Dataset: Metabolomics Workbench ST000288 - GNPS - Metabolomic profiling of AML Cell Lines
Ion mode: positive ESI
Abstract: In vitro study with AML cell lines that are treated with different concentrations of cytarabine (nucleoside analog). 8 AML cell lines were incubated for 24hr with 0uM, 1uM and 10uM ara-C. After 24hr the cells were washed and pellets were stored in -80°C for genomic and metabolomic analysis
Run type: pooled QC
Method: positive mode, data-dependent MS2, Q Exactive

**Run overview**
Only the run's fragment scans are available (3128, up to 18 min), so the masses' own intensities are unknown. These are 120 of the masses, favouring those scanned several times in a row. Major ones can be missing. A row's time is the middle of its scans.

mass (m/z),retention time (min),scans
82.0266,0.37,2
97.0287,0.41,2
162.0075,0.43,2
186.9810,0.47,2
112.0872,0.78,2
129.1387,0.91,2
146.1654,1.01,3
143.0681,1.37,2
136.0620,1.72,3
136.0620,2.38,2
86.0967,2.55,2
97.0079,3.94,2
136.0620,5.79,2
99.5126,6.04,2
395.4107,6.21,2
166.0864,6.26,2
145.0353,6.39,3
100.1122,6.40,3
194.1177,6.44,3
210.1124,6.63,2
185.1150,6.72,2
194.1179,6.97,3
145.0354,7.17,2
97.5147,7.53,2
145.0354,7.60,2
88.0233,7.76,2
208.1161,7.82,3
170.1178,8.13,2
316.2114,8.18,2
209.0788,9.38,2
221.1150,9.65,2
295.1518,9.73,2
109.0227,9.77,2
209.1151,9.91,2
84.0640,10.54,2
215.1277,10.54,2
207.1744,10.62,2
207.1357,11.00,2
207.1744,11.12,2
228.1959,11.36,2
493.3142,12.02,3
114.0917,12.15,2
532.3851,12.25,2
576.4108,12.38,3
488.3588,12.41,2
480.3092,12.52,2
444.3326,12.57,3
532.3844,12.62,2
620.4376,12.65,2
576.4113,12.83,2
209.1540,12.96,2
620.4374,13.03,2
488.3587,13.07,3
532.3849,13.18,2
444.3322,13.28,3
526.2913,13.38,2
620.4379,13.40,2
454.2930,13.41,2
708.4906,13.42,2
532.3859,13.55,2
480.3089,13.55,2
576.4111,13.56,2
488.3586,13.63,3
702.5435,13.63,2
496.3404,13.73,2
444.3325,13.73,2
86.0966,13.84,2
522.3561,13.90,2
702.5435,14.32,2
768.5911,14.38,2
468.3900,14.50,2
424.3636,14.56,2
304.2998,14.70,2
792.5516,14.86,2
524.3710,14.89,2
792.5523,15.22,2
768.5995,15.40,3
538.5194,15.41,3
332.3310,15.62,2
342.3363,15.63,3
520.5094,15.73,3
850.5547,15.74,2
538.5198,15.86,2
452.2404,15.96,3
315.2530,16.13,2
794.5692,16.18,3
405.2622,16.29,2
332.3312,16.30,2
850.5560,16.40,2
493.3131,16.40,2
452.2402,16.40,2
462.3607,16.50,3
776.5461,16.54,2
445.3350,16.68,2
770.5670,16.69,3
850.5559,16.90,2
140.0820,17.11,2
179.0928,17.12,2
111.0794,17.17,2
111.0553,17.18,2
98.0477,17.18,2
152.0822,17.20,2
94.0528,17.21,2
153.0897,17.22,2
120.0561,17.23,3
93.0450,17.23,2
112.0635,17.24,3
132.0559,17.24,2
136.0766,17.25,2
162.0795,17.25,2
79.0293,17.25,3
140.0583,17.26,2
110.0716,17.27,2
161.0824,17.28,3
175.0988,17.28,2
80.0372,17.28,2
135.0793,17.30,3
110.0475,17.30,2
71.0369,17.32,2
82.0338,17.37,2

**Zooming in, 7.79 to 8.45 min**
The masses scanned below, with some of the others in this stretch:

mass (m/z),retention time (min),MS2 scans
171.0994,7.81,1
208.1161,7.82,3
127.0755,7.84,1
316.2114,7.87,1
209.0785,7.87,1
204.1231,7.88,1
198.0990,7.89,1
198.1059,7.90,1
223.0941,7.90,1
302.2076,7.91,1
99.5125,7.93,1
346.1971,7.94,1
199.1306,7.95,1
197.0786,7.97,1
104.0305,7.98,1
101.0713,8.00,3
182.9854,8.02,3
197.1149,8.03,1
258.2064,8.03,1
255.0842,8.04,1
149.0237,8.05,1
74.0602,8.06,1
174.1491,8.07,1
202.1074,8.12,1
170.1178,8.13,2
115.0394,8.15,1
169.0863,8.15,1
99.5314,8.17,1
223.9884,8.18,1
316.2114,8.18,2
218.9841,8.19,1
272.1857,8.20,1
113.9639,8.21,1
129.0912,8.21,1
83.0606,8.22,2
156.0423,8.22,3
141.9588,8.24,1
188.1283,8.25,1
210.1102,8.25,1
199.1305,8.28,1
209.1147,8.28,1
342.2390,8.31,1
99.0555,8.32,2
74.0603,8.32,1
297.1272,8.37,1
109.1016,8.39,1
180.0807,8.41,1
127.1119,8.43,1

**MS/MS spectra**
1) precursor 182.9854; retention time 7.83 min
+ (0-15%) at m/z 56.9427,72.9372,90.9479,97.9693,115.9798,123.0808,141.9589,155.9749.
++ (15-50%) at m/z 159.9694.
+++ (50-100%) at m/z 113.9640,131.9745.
Likely inorganic or metal-containing ion.

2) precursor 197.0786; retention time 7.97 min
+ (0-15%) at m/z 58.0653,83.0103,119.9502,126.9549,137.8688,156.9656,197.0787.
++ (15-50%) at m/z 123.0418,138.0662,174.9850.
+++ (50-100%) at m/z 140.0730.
Ion formula probably C8H14NaO4+. This scan alone may not settle the call.

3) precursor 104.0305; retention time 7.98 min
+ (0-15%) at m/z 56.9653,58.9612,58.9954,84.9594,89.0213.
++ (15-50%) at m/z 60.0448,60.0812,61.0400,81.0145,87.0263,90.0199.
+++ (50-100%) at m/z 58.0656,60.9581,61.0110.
Formula: undetermined. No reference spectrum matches.

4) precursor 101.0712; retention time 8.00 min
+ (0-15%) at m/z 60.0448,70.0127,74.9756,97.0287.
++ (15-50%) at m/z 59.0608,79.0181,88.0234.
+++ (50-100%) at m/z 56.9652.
Ion formula probably C4H9N2O+. This ion alone may not settle the call. Much of the strong signal is not assigned to this ion.

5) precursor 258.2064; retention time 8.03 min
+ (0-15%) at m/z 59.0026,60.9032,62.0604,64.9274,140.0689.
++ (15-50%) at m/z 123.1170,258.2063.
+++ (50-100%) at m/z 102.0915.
Likely formula C14H27NO3 ([M+H]+, ion C14H28NO3+).
Possible structures for C14H27NO3 [M+H]+ (probability): CCC(=O)OC1CC(C)(C)N(CCO)C(C)(C)C1 (in silico): 0.06 | CCOC(=O)C1CC(C)(C)N(CCO)C(C)(C)C1: 0.06 | other: 0.88
Peaks: m/z 258.2063 precursor | m/z 123.1170 C9H15+ | m/z 102.0915 C5H12NO+ | m/z 62.0604 C2H8NO+

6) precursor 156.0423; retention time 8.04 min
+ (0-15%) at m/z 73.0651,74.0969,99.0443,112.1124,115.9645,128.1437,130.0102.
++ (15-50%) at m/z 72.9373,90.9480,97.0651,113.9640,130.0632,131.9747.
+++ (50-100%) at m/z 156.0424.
Formula: undetermined. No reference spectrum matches.

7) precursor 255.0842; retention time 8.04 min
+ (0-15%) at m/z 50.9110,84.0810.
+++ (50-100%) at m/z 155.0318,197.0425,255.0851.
The ion is C10H16NaO6+.
Possible structures for C10H16O6 [M+Na]+ (probability): (1-ethoxy-1-oxopropan-2-yl) 2-acetyloxypropanoate, CCOC(=O)C(C)OC(=O)C(C)OC(C)=O: 0.11 | CC(=O)OCC1OC2OC(C)(C)OC2C1O: 0.07 | CC(=O)OCC(O)C1OC(C)(C)OC1C=O: 0.07 | other: 0.75
Peaks: m/z 255.0851 precursor | m/z 197.0425 C7H10NaO5+ loss of C3H6O | m/z 155.0318 C5H8NaO4+

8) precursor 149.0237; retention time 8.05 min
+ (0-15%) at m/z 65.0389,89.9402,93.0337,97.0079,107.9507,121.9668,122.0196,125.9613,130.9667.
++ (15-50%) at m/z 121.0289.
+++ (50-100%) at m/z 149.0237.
The ion is C8H5O3+.

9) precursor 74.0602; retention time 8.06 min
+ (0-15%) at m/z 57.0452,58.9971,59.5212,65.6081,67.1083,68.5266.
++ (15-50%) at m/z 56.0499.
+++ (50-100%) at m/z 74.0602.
Likely formula C3H7NO ([M+H]+, ion C3H8NO+).
Possible structures for C3H7NO [M+H]+ (probability): Acetone oxime, CC(C)=NO: 0.26 | 2-aminoprop-2-en-1-ol, C=C(N)CO: 0.04 | 1-methylaziridin-2-ol, CN1CC1O: 0.03 | other: 0.67
Peaks: m/z 74.0602 precursor | m/z 56.0499 C3H6N+ loss of H2O

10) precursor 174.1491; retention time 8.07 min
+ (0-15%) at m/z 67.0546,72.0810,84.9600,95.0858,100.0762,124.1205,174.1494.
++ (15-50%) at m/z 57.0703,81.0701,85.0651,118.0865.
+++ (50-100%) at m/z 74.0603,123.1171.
[M+H]+ of C9H19NO2; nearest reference CC1(C)CC(O)CC(C)(C)N1O, or a close isomer.
Peaks: m/z 174.1494 precursor | m/z 118.0865 C5H12NO2+ loss of C4H8 | m/z 100.0762 C5H10NO+ loss of C4H10O | m/z 85.0651 C5H9O+ loss of C4H11NO | m/z 81.0701 C6H9+ | m/z 74.0603 C3H8NO+ | m/z 72.0810 C4H10N+ | m/z 67.0546 C5H7+ | m/z 57.0703 C4H9+

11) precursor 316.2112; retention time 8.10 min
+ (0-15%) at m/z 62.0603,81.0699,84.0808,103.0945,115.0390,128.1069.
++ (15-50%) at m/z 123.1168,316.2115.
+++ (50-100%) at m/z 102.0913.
Likely formula C16H29NO5 ([M+H]+, ion C16H30NO5+). Class: Fatty Acyls.
Possible structures for C16H29NO5 [M+H]+ (probability): COC(=O)CCC(=O)OCCN1C(C)(C)CC(O)CC1(C)C: 0.11 | CC1(C)CC(OC(=O)CCCC(=O)O)CC(C)(C)N1CCO (in silico): 0.03 | COC(=O)CCC(=O)OC1CC(C)(C)N(CCO)C(C)(C)C1 (in silico): 0.03 | other: 0.83
Peaks: m/z 316.2115 precursor | m/z 123.1168 C9H15+ | m/z 102.0913 C5H12NO+ | m/z 62.0603 C2H8NO+

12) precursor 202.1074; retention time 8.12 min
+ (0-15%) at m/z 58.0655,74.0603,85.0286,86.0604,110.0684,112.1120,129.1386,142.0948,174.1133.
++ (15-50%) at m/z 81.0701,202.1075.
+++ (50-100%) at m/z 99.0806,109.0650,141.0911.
The ion is C9H16NO4+.
Peaks: m/z 202.1075 precursor | m/z 174.1133 C8H16NO3+ loss of CO | m/z 141.0911 C8H13O2+ loss of CH3NO2 | m/z 112.1120 C7H14N+ loss of C2H2O4 | m/z 109.0650 C7H9O+ loss of C2H7NO3 | m/z 99.0806 C6H11O+ | m/z 85.0286 C4H5O2+ | m/z 81.0701 C6H9+ | m/z 74.0603 C3H8NO+ | m/z 58.0655 C3H8N+

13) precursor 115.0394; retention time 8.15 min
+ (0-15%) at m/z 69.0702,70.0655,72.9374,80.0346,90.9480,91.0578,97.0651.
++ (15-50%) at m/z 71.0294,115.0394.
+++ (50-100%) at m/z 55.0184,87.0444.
The ion is C5H7O3+.
Possible structures (probability): Glutaric acid, O=C(O)CCCC(=O)O as [M+H-H2O]+: 0.21 | glutaric anhydride, O=C1CCCC(=O)O1 as [M+H]+: 0.16 | other: 0.63
Peaks: m/z 115.0394 precursor | m/z 87.0444 C4H7O2+ loss of CO | m/z 55.0184 C3H3O+ loss of C2H4O2

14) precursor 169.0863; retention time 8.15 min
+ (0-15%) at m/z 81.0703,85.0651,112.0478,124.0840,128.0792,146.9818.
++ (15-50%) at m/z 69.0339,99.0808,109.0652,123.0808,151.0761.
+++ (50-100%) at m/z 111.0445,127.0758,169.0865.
The ion is C9H13O3+.
Possible structures for C9H12O3 [M+H]+ (probability): 3-methyl-2-(3-oxobutyl)-2H-furan-5-one, CC(=O)CCC1OC(=O)C=C1C: 0.17 | Epoxyoxophorone, CC1(C)CC(=O)C2OC2(C)C1=O: 0.04 | 2-(3-oxobutyl)cyclopentane-1,3-dione, CC(=O)CCC1C(=O)CCC1=O: 0.03 | CC(=O)CCC1=C(C)COC1=O (in silico): 0.03 | other: 0.73
Peaks: m/z 169.0865 precursor | m/z 151.0761 C9H11O2+ loss of H2O | m/z 127.0758 C7H11O2+ loss of C2H2O | m/z 123.0808 C8H11O+ loss of CH2O2 | m/z 111.0445 C6H7O2+ loss of C3H6O | m/z 109.0652 C7H9O+ loss of C2H4O2 | m/z 99.0808 C6H11O+ loss of C3H2O2 | m/z 85.0651 C5H9O+ loss of C4H4O2 | m/z 81.0703 C6H9+ loss of C3H4O3 | m/z 69.0339 C4H5O+

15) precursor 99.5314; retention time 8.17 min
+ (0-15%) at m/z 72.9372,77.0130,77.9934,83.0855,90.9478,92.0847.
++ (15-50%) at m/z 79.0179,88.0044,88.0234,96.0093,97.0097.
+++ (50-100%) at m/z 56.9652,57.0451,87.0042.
Formula: undetermined. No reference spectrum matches.

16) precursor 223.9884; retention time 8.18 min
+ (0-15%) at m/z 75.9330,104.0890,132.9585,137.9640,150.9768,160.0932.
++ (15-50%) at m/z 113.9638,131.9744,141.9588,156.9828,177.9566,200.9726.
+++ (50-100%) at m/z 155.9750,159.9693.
Likely inorganic or metal-containing ion.

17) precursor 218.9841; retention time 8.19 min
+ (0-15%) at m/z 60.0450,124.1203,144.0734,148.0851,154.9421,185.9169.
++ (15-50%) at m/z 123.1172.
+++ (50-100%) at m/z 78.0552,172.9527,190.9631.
Formula: undetermined. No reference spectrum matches.

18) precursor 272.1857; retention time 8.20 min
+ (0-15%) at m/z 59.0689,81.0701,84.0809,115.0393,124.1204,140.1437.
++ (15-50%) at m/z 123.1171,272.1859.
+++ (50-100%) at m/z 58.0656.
Likely formula C14H25NO4 ([M+H]+, ion C14H26NO4+). Class: Fatty Acyls.
Possible structures for C14H25NO4 [M+H]+ (probability): COC(=O)CCC(=O)OC1CC(C)(C)NC(C)(C)C1: 0.25 | CC1(C)CC(OC(=O)CCCC(=O)O)CC(C)(C)N1: 0.23 | CC(CC(=O)OC1CC(C)(C)NC(C)(C)C1)C(=O)O: 0.04 | other: 0.48
Peaks: m/z 272.1859 precursor | m/z 140.1437 C9H18N+ | m/z 123.1171 C9H15+ | m/z 115.0393 C5H7O3+ | m/z 84.0809 C5H10N+ | m/z 58.0656 C3H8N+

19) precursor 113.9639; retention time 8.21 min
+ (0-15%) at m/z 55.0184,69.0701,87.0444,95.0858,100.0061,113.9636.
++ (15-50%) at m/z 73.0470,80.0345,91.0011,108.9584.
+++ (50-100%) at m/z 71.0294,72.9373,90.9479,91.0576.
Probably not a sample metabolite as such: iron adduct ion, FeC2H4NO+.

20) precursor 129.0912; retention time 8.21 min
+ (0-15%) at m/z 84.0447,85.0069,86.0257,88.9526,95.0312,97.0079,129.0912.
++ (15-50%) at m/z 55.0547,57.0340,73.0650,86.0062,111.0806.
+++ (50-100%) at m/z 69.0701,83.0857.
Likely formula C7H12O2 ([M+H]+, ion C7H13O2+).
Peaks: m/z 129.0912 precursor | m/z 111.0806 C7H11O+ loss of H2O | m/z 83.0857 C6H11+ loss of CH2O2 | m/z 73.0650 C4H9O+ loss of C3H4O | m/z 69.0701 C5H9+ loss of C2H4O2 | m/z 57.0340 C3H5O+ loss of C4H8O | m/z 55.0547 C4H7+ loss of C3H6O2

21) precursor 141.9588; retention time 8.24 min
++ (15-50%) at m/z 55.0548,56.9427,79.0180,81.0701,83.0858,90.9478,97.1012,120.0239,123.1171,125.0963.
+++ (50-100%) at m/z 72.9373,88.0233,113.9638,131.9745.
Likely inorganic or metal-containing ion. This scan alone may not settle the call.

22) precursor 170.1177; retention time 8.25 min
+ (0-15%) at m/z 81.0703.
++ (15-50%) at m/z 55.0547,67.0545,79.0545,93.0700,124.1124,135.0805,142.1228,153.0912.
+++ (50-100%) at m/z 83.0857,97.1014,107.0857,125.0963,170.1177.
Level 3: related to the [M+H-H2O]+ ion of Azelaic acid, O=C(O)CCCCCCCC(=O)O, with +HN -O (-0.9840 Da). (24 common, 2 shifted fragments) Ion formula C9H16NO2+. Treat the relationship as a lead only.
Peaks: m/z 170.1177 precursor | m/z 153.0912 C9H13O2+ loss of NH3 | m/z 135.0805 C9H11O+ loss of H2O + NH3 | m/z 125.0963 C8H13O+ loss of CH3NO | m/z 124.1124 C8H14N+ loss of CH2O2 | m/z 107.0857 C8H11+ loss of CH5NO2 | m/z 97.1014 C7H13+ loss of C2H3NO2 | m/z 93.0700 C7H9+ loss of C2H7NO2 | m/z 83.0857 C6H11+ loss of C3H5NO2 | m/z 81.0703 C6H9+ loss of C3H7NO2 | m/z 79.0545 C6H7+ loss of C3H9NO2 | m/z 67.0545 C5H7+ | m/z 55.0547 C4H7+

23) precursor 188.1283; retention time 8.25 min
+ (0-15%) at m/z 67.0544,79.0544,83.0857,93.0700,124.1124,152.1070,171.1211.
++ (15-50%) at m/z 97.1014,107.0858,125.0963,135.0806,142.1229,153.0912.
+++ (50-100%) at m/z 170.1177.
Tentatively 9-amino-9-oxononanoic acid, NC(=O)CCCCCCCC(=O)O (C9H17NO3, [M+H]+). Class: Fatty Acyls.
Possible structures for C9H17NO3 [M+H]+ (probability): 9-amino-9-oxononanoic acid, NC(=O)CCCCCCCC(=O)O: 0.53 | 8-amino-7-oxononanoic acid, CC(N)C(=O)CCCCCC(=O)O: 0.07 | 8-amino-2-methyl-8-oxooctanoic acid, CC(CCCCCC(N)=O)C(=O)O: 0.05 | other: 0.35
Peaks: m/z 170.1177 C9H16NO2+ loss of H2O | m/z 153.0912 C9H13O2+ loss of H2O + NH3 | m/z 152.1070 C9H14NO+ loss of 2 H2O | m/z 142.1229 C8H16NO+ loss of CH2O2 | m/z 135.0806 C9H11O+ loss of 2 H2O + NH3 | m/z 125.0963 C8H13O+ loss of CH5NO2 | m/z 124.1124 C8H14N+ loss of CH2O2 + H2O | m/z 107.0858 C8H11+ | m/z 97.1014 C7H13+ loss of C2H5NO3 | m/z 93.0700 C7H9+ | m/z 83.0857 C6H11+ | m/z 79.0544 C6H7+ | m/z 67.0544 C5H7+

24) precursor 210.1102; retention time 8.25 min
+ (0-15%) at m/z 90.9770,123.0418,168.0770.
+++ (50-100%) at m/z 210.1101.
Comes out with scan 23, and the two masses fit one molecule, C9H17NO3, as [M+H]+ there and [M+Na]+ here. The ion is then C9H17NNaO3+.
Possible structures for C9H17NO3 [M+Na]+ (probability): 8-amino-7-oxononanoic acid, CC(N)C(=O)CCCCCC(=O)O: 0.33 | other: 0.67
Peaks: m/z 210.1101 precursor | m/z 123.0418 C5H8NaO2+ loss of C4H9NO

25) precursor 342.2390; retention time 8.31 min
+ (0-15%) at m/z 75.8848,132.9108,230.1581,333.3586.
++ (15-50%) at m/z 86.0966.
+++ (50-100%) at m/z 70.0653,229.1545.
[M+H]+ of C17H31N3O4: diprotin A, CCC(C)C(N)C(=O)N1CCCC1C(=O)NC(C(=O)O)C(C)CC, or an isomer much like it. Class: Carboxylic acids and derivatives.
Possible structures for C17H31N3O4 [M+H]+ (probability): diprotin A, CCC(C)C(N)C(=O)N1CCCC1C(=O)NC(C(=O)O)C(C)CC: 0.15 | Leu-Pro-Ile, CCC(C)C(NC(=O)C1CCCN1C(=O)C(N)CC(C)C)C(=O)O: 0.04 | Ile-Pro-Leu, CCC(C)C(N)C(=O)N1CCCC1C(=O)NC(CC(C)C)C(=O)O: 0.04 | other: 0.77
Peaks: m/z 229.1545 C11H21N2O3+ | m/z 86.0966 C5H12N+ | m/z 70.0653 C4H8N+

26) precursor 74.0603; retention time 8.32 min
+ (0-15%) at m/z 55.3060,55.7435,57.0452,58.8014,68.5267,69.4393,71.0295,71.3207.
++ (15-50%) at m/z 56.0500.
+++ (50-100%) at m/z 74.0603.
Likely formula C3H7NO ([M+H]+, ion C3H8NO+).
Possible structures for C3H7NO [M+H]+ (probability): Aminoacetone, CC(=O)CN: 0.24 | Acetone oxime, CC(C)=NO: 0.06 | N-Methylacetamide, CNC(C)=O: 0.03 | 3-Aminopropanal, NCCC=O: 0.03 | other: 0.64
Peaks: m/z 74.0603 precursor | m/z 56.0500 C3H6N+ loss of H2O

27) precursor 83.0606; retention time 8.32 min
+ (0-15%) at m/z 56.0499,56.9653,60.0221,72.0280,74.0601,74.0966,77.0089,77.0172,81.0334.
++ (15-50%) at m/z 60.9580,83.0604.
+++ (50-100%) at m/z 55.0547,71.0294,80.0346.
Likely formula C4H6N2 ([M+H]+, ion C4H7N2+). Much of the strong signal is not assigned to this ion.

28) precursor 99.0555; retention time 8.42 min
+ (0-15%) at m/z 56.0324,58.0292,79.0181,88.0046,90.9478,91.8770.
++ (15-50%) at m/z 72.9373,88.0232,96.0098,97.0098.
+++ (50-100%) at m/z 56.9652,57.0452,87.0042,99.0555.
Ion formula probably C4H7N2O+. The call may need more than this one scan.

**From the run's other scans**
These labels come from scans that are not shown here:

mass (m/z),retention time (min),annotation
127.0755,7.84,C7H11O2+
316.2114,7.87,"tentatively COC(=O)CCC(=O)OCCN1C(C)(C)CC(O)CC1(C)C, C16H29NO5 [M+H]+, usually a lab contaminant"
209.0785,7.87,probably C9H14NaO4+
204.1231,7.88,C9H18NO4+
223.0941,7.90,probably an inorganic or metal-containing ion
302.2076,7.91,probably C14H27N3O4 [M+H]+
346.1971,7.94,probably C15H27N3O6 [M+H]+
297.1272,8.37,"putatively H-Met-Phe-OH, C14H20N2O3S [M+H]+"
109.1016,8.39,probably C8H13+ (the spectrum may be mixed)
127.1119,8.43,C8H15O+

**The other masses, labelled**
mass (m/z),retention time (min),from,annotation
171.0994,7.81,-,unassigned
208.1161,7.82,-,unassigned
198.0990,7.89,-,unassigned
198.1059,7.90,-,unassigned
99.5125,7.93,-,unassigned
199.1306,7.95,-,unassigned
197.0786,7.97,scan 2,tentatively C8H14NaO4+
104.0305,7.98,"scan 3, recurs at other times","unassigned (perhaps background, or a peak's tail)"
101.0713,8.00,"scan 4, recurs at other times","tentatively C4H9N2O+ (the spectrum may be mixed) (perhaps background, or a peak's tail)"
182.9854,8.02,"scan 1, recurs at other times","probably an inorganic or metal-containing ion (perhaps background, or a peak's tail)"
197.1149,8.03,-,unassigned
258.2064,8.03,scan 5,probably C14H27NO3 [M+H]+
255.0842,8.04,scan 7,C10H16NaO6+
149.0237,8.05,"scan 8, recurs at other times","probably C8H5O3+ (perhaps background, or a peak's tail)"
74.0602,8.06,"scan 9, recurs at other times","probably C3H7NO [M+H]+ (perhaps background, or a peak's tail)"
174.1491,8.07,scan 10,"tentatively CC1(C)CC(O)CC(C)(C)N1O or an isomer, C9H19NO2 [M+H]+"
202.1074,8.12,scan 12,C9H16NO4+
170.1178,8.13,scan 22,C9H16NO2+
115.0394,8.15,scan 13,C5H7O3+
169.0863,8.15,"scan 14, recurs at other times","C9H13O3+ (perhaps background, or a peak's tail)"
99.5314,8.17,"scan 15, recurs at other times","unassigned (perhaps background, or a peak's tail)"
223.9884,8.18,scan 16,probably an inorganic or metal-containing ion
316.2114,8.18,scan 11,probably C16H29NO5 [M+H]+
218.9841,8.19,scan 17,unassigned
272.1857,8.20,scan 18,probably C14H25NO4 [M+H]+
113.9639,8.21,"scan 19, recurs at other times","probably an iron adduct ion (perhaps background, or a peak's tail)"
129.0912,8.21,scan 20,probably C7H12O2 [M+H]+
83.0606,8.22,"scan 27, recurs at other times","probably C4H6N2 [M+H]+ (the spectrum may be mixed) (perhaps background, or a peak's tail)"
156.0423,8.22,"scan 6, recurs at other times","unassigned (perhaps background, or a peak's tail)"
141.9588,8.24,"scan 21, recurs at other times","probably an inorganic or metal-containing ion (perhaps background, or a peak's tail)"
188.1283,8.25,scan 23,"tentatively 9-amino-9-oxononanoic acid, C9H17NO3 [M+H]+"
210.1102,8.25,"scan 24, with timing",probably [M+Na]+ of the molecule that gives 188.1283 (tentatively 9-amino-9-oxononanoic acid)
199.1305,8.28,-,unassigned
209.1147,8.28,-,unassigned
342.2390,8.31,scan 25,"diprotin A or an isomer, C17H31N3O4 [M+H]+"
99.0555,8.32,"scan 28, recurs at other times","tentatively C4H7N2O+ (perhaps background, or a peak's tail)"
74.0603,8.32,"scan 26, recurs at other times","probably C3H7NO [M+H]+ (perhaps background, or a peak's tail)"
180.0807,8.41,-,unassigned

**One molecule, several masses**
- At 8.25 min, 2 masses probably come from one molecule, tentatively 9-amino-9-oxononanoic acid (C9H17NO3): 188.1283 [M+H]+ and 210.1102 [M+Na]+.